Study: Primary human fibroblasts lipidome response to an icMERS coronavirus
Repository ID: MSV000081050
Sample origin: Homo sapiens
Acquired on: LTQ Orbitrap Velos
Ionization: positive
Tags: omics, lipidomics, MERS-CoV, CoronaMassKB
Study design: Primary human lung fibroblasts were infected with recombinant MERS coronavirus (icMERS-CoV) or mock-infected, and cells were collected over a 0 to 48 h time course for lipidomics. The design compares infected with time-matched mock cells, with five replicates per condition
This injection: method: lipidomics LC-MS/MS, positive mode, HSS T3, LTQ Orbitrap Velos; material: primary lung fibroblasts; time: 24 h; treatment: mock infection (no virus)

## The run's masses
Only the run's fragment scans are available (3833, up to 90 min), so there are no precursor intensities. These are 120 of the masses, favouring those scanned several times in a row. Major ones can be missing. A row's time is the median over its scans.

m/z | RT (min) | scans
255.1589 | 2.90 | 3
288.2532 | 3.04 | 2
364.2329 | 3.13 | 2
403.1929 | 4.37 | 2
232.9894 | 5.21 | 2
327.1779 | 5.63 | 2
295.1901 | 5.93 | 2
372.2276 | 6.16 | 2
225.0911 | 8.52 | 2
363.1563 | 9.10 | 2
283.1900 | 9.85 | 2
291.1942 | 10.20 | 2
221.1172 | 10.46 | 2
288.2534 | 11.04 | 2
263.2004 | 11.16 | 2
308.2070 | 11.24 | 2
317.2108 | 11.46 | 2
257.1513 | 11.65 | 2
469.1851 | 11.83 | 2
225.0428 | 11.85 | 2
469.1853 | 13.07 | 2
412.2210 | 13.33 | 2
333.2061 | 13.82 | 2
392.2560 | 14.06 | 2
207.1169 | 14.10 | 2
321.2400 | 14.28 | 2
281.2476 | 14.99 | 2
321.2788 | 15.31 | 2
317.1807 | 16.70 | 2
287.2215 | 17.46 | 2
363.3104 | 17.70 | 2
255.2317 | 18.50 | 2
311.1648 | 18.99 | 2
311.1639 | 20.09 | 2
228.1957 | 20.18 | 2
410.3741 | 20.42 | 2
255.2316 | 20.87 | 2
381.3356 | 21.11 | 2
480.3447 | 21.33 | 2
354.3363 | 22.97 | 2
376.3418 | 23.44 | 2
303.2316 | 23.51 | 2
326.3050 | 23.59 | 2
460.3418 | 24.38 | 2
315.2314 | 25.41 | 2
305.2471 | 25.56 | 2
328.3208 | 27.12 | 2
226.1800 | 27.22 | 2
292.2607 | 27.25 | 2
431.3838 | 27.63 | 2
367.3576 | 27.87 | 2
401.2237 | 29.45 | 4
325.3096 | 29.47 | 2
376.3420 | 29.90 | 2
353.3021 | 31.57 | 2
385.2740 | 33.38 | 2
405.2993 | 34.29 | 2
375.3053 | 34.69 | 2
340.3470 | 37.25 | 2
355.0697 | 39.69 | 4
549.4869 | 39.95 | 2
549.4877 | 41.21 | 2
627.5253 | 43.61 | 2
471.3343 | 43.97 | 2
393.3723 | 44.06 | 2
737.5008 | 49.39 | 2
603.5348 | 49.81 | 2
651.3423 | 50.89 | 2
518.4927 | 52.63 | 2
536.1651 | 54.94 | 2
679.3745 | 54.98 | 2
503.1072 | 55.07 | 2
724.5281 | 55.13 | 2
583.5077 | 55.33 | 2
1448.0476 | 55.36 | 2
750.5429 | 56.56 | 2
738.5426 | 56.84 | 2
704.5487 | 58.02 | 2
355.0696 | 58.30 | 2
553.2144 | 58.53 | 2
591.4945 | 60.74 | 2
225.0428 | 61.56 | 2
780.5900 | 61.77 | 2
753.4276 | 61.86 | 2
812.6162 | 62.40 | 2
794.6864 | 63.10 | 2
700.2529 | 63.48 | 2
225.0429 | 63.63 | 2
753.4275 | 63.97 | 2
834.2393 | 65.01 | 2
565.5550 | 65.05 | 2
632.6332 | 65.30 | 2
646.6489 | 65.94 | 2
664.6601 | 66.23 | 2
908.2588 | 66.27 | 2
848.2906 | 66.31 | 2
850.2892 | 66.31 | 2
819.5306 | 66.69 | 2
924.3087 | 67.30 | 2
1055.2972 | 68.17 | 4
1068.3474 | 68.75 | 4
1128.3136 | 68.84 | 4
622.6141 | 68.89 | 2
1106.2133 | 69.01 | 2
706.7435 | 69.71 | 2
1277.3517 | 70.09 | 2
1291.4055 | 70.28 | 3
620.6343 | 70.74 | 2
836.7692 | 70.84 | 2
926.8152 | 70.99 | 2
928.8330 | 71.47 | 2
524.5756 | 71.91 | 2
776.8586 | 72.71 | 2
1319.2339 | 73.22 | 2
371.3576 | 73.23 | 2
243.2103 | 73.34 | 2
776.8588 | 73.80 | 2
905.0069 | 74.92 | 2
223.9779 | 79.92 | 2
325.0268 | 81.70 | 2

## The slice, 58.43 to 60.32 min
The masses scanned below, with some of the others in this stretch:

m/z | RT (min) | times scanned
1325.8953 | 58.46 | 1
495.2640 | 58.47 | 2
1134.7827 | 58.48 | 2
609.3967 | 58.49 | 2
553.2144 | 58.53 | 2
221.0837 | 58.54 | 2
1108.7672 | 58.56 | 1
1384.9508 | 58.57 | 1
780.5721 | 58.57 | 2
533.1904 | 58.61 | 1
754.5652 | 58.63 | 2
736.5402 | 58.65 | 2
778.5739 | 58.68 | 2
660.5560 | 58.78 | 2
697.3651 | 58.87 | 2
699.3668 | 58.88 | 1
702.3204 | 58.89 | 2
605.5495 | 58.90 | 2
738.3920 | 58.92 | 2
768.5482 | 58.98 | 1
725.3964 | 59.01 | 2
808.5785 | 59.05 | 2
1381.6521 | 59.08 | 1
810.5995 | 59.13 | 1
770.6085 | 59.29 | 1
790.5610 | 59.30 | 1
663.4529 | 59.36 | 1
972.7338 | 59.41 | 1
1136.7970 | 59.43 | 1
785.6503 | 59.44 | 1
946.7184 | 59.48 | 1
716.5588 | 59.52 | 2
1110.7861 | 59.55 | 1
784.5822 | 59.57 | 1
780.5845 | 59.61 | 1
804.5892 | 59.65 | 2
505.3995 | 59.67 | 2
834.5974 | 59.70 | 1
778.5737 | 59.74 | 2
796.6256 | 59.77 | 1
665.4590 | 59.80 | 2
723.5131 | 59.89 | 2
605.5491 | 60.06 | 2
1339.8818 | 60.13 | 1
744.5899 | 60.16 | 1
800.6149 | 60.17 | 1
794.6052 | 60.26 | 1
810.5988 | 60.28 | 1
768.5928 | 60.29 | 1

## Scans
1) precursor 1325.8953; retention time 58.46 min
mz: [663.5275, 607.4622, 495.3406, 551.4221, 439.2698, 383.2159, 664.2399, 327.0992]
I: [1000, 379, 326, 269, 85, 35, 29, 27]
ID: Tentative composition C84H127O8P2+. Another ion of the same compound would help confirm this. Some main peaks are unassigned, so the spectrum may be mixed.

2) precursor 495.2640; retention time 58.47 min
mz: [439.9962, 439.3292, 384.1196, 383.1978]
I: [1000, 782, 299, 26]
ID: Ion formula C30H40O4P+; adduct and structure open. A better scan would help confirm this. Some main peaks are unassigned, so the spectrum may be mixed.

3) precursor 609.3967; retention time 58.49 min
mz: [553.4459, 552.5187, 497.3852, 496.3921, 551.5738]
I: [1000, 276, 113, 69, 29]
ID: Tentative composition C38H56O4P+. The selected precursor is its M+2 isotope peak.

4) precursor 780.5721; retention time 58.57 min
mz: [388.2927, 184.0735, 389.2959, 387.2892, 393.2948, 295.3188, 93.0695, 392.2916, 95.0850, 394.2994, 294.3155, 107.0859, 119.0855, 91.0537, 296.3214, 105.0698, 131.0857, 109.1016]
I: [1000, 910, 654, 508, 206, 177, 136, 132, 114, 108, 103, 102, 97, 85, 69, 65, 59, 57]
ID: By mass alone: 131.0857 C10H11+, 119.0855 C9H11+, 109.1016 C8H13+, 107.0859 C8H11+, 105.0698 C8H9+, 95.0850 C7H11+, 93.0695 C7H9+, 91.0537 C7H7+.

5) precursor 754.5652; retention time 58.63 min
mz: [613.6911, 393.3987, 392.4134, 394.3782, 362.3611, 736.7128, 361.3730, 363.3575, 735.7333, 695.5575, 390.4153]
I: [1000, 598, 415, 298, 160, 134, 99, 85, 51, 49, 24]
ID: Tentative composition C43H79NO7P+. The selected precursor is its M+2 isotope peak.

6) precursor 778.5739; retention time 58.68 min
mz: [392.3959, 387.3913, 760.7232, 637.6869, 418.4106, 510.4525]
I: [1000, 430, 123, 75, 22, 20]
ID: Tentative composition C45H81NO7P+. Some main peaks are unassigned, so the spectrum may be mixed.

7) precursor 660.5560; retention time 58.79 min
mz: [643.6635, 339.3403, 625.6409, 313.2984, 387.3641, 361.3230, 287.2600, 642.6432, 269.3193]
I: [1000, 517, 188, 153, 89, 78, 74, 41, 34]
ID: Ion formula C41H74NO5+; adduct and structure open. A better scan would help confirm this. Some main peaks are unassigned, so the spectrum may be mixed.

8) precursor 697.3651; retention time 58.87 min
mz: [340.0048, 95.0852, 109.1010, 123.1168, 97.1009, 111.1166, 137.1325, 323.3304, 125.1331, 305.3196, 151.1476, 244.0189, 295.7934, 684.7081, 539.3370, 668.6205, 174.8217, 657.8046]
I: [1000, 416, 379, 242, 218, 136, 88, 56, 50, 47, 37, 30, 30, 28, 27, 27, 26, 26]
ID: By mass alone: 137.1325 C10H17+, 123.1168 C9H15+, 111.1166 C8H15+, 109.1010 C8H13+, 97.1009 C7H13+, 95.0852 C7H11+.

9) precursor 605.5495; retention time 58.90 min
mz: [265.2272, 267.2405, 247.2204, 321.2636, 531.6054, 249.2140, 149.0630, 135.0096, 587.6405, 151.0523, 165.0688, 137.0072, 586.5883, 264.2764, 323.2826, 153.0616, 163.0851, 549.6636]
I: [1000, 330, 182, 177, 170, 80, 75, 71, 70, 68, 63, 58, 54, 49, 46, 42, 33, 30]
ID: Ion formula C39H73O4+; adduct and structure open. A better scan would help confirm this. Some main peaks are unassigned, so the spectrum may be mixed.

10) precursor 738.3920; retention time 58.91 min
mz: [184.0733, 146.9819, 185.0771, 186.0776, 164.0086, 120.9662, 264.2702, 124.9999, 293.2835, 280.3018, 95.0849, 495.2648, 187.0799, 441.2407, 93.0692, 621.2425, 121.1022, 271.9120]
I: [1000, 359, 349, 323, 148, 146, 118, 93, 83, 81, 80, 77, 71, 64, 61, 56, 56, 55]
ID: By mass alone: 95.0849 C7H11+, 93.0692 C7H9+.

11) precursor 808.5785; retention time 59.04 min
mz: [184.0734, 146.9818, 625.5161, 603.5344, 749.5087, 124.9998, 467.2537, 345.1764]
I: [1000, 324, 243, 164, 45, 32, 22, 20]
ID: Tentative composition C44H84NNaO8P+. Confidence 0.68. Likely class: Glycerophospholipids. A better scan would help confirm this.
Fragment ions:
  146.9818 C2H5NaO4P+
  749.5087 C41H75NaO8P+ (loss of C3H9N)

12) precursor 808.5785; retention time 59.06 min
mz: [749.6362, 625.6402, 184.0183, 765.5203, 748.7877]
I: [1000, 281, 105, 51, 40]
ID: Tentative composition C44H84NNaO8P+. A better scan would help confirm this. Some main peaks are unassigned, so the spectrum may be mixed.

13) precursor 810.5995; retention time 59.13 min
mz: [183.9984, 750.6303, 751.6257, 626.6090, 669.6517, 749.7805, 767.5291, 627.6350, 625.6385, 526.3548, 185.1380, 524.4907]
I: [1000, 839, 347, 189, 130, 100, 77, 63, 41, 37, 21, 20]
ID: Tentative composition C46H85NO8P+.

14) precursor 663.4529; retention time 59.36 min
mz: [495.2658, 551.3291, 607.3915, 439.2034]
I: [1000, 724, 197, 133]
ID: [M+H]+ of C42H63O4P, probably Tris(2,4-di-tert-butylphenyl)phosphate, CC(C)(C)c1ccc(OP(=O)(Oc2ccc(C(C)(C)C)cc2C(C)(C)C)Oc2ccc(C(C)(C)C)cc2C(C)(C)C)c(C(C)(C)C)c1. Confidence 0.80. Likely class: Organic phosphoric acids and derivatives.
Fragment ions:
  439.2034 C26H32O4P+
  495.2658 C30H40O4P+
  551.3291 C34H48O4P+
  607.3915 C38H56O4P+ (loss of C4H8)
Structure candidates for C42H63O4P [M+H]+, most likely first:
  Tris(2,4-di-tert-butylphenyl)phosphate, CC(C)(C)c1ccc(OP(=O)(Oc2ccc(C(C)(C)C)cc2C(C)(C)C)Oc2ccc(C(C)(C)C)cc2C(C)(C)C)c(C(C)(C)C)c1, p=0.80
  tris(3,5-ditert-butylphenyl) phosphate, CC(C)(C)c1cc(OP(=O)(Oc2cc(C(C)(C)C)cc(C(C)(C)C)c2)Oc2cc(C(C)(C)C)cc(C(C)(C)C)c2)cc(C(C)(C)C)c1, p=0.04
  something else, p=0.16

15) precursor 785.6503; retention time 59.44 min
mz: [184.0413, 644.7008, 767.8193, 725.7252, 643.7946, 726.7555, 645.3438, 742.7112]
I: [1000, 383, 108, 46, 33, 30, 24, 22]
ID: Tentative composition C45H90N2O6P+. A better scan would help confirm this.

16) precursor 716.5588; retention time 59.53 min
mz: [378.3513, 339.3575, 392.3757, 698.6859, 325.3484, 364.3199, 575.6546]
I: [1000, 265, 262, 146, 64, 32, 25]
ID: Ion formula C40H79NO7P+; adduct and structure open. A better scan would help confirm this.

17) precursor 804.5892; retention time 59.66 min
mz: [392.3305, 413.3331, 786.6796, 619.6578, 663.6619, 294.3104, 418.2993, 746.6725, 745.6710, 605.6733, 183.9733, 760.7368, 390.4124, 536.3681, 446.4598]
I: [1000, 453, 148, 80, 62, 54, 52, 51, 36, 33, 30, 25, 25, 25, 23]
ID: Ion formula C47H83NO7P+; adduct and structure open. Confidence 0.96. Likely class: Glycerophospholipids. A better scan would help confirm this.
Fragment ions:
  392.3305 C28H42N+

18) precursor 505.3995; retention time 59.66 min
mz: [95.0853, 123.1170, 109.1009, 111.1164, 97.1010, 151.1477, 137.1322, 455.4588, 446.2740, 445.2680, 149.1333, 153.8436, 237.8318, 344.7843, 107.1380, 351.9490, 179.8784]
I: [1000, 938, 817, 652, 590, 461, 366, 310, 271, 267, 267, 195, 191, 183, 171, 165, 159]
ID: Tentative composition C30H53N2O4+. Confidence 0.70.
Fragment ions:
  95.0853 C7H11+
  97.1010 C7H13+
  109.1009 C8H13+
  111.1164 C8H15+
  123.1170 C9H15+
  137.1322 C10H17+
  149.1333 C11H17+
  151.1477 C11H19+

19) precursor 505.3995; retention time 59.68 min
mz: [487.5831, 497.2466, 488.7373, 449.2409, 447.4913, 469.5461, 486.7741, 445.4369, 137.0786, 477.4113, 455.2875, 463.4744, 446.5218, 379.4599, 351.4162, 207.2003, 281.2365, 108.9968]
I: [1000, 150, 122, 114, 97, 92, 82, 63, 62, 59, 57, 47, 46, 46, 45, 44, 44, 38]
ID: Tentative composition C30H53N2O4+. A better scan would help confirm this. Some main peaks are unassigned, so the spectrum may be mixed.

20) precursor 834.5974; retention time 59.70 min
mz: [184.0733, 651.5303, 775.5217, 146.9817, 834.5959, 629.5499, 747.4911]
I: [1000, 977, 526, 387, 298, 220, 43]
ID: Tentative composition C46H86NNaO8P+. Confidence 0.57.
Fragment ions:
  146.9817 C2H5NaO4P+
  747.4911 C41H73NaO8P+ (loss of C5H13N)
  775.5217 C43H77NaO8P+ (loss of C3H9N)
  834.5959 C46H86NNaO8P+ (precursor)

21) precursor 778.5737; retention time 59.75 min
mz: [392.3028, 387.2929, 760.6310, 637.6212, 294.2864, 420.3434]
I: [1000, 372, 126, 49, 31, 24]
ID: Ion formula C45H81NO7P+; adduct and structure open. A better scan would help confirm this.

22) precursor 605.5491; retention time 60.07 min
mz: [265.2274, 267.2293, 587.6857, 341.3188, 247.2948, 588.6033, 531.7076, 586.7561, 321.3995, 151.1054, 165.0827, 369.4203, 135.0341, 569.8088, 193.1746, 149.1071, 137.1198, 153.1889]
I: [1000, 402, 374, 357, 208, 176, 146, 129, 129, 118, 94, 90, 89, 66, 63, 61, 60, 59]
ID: Ion formula C39H73O4+; adduct and structure open. A better scan would help confirm this. Some main peaks are unassigned, so the spectrum may be mixed.

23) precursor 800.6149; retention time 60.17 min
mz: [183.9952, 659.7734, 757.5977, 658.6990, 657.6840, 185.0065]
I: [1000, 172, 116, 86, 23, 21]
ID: A weak lead: PE 40:2, C45H86NO8P, [M+H]+. Confidence 0.52.

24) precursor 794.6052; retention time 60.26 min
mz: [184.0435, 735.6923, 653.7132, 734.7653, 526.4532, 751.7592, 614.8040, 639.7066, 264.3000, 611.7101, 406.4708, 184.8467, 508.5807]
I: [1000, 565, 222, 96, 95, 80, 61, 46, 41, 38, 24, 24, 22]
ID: Tentative composition C46H85NO7P+. Confidence 0.81. Likely class: Glycerophospholipids.

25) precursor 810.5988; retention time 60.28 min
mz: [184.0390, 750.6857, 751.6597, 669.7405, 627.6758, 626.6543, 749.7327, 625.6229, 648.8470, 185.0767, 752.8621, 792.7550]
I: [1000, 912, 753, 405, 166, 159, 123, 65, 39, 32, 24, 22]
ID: C46H85NO8P+; most likely C46H84NO8P as [M+H]+. No structure assigned. Some main peaks are unassigned, so the spectrum may be mixed.

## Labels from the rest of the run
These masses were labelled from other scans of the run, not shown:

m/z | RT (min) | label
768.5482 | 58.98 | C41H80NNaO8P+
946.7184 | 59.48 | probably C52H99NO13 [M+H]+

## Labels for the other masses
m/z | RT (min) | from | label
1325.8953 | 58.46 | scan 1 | tentatively C84H127O8P2+ (the spectrum may be mixed)
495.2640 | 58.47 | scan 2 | probably C30H40O4P+ (the spectrum may be mixed)
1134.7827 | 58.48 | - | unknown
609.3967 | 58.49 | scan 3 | perhaps an isotope peak of C38H56O4P+
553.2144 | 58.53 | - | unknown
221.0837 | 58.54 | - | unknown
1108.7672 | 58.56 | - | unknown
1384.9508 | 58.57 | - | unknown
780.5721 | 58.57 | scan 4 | unknown
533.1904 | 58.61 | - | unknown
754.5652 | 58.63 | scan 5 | perhaps an isotope peak of C43H79NO7P+
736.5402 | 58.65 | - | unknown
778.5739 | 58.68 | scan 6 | tentatively C45H81NO7P+ (the spectrum may be mixed)
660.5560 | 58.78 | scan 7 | probably C41H74NO5+ (the spectrum may be mixed)
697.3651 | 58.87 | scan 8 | unknown
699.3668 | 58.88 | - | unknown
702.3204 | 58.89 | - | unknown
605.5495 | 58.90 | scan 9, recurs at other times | probably C39H73O4+ (the spectrum may be mixed) (perhaps background, or a peak's tail)
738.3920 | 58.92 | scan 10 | unknown
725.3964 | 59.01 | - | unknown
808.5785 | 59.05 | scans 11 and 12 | tentatively C44H84NNaO8P+
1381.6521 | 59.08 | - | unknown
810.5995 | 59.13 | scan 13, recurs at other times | tentatively C46H85NO8P+ (perhaps background, or a peak's tail)
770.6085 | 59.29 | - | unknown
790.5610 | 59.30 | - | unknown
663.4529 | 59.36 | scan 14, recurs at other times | likely Tris(2,4-di-tert-butylphenyl)phosphate, C42H63O4P [M+H]+, usually a lab contaminant (perhaps background, or a peak's tail)
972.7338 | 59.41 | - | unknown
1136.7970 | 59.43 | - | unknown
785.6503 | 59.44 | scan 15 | tentatively C45H90N2O6P+
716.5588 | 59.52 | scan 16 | probably C40H79NO7P+
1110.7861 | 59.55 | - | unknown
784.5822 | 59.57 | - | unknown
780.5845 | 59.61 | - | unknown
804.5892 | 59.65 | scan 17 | probably C47H83NO7P+
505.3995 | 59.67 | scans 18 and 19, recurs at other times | tentatively C30H53N2O4+ (perhaps background, or a peak's tail)
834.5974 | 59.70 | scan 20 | tentatively C46H86NNaO8P+
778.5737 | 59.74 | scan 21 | probably C45H81NO7P+
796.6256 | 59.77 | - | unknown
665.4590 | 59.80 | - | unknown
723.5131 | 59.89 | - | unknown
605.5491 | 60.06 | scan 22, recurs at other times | probably C39H73O4+ (the spectrum may be mixed) (perhaps background, or a peak's tail)
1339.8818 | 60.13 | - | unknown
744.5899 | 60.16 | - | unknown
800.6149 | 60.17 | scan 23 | tentatively PE 40:2, C45H86NO8P [M+H]+
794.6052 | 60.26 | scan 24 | tentatively C46H85NO7P+
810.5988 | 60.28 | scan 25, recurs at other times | probably C46H84NO8P [M+H]+ (the spectrum may be mixed) (perhaps background, or a peak's tail)
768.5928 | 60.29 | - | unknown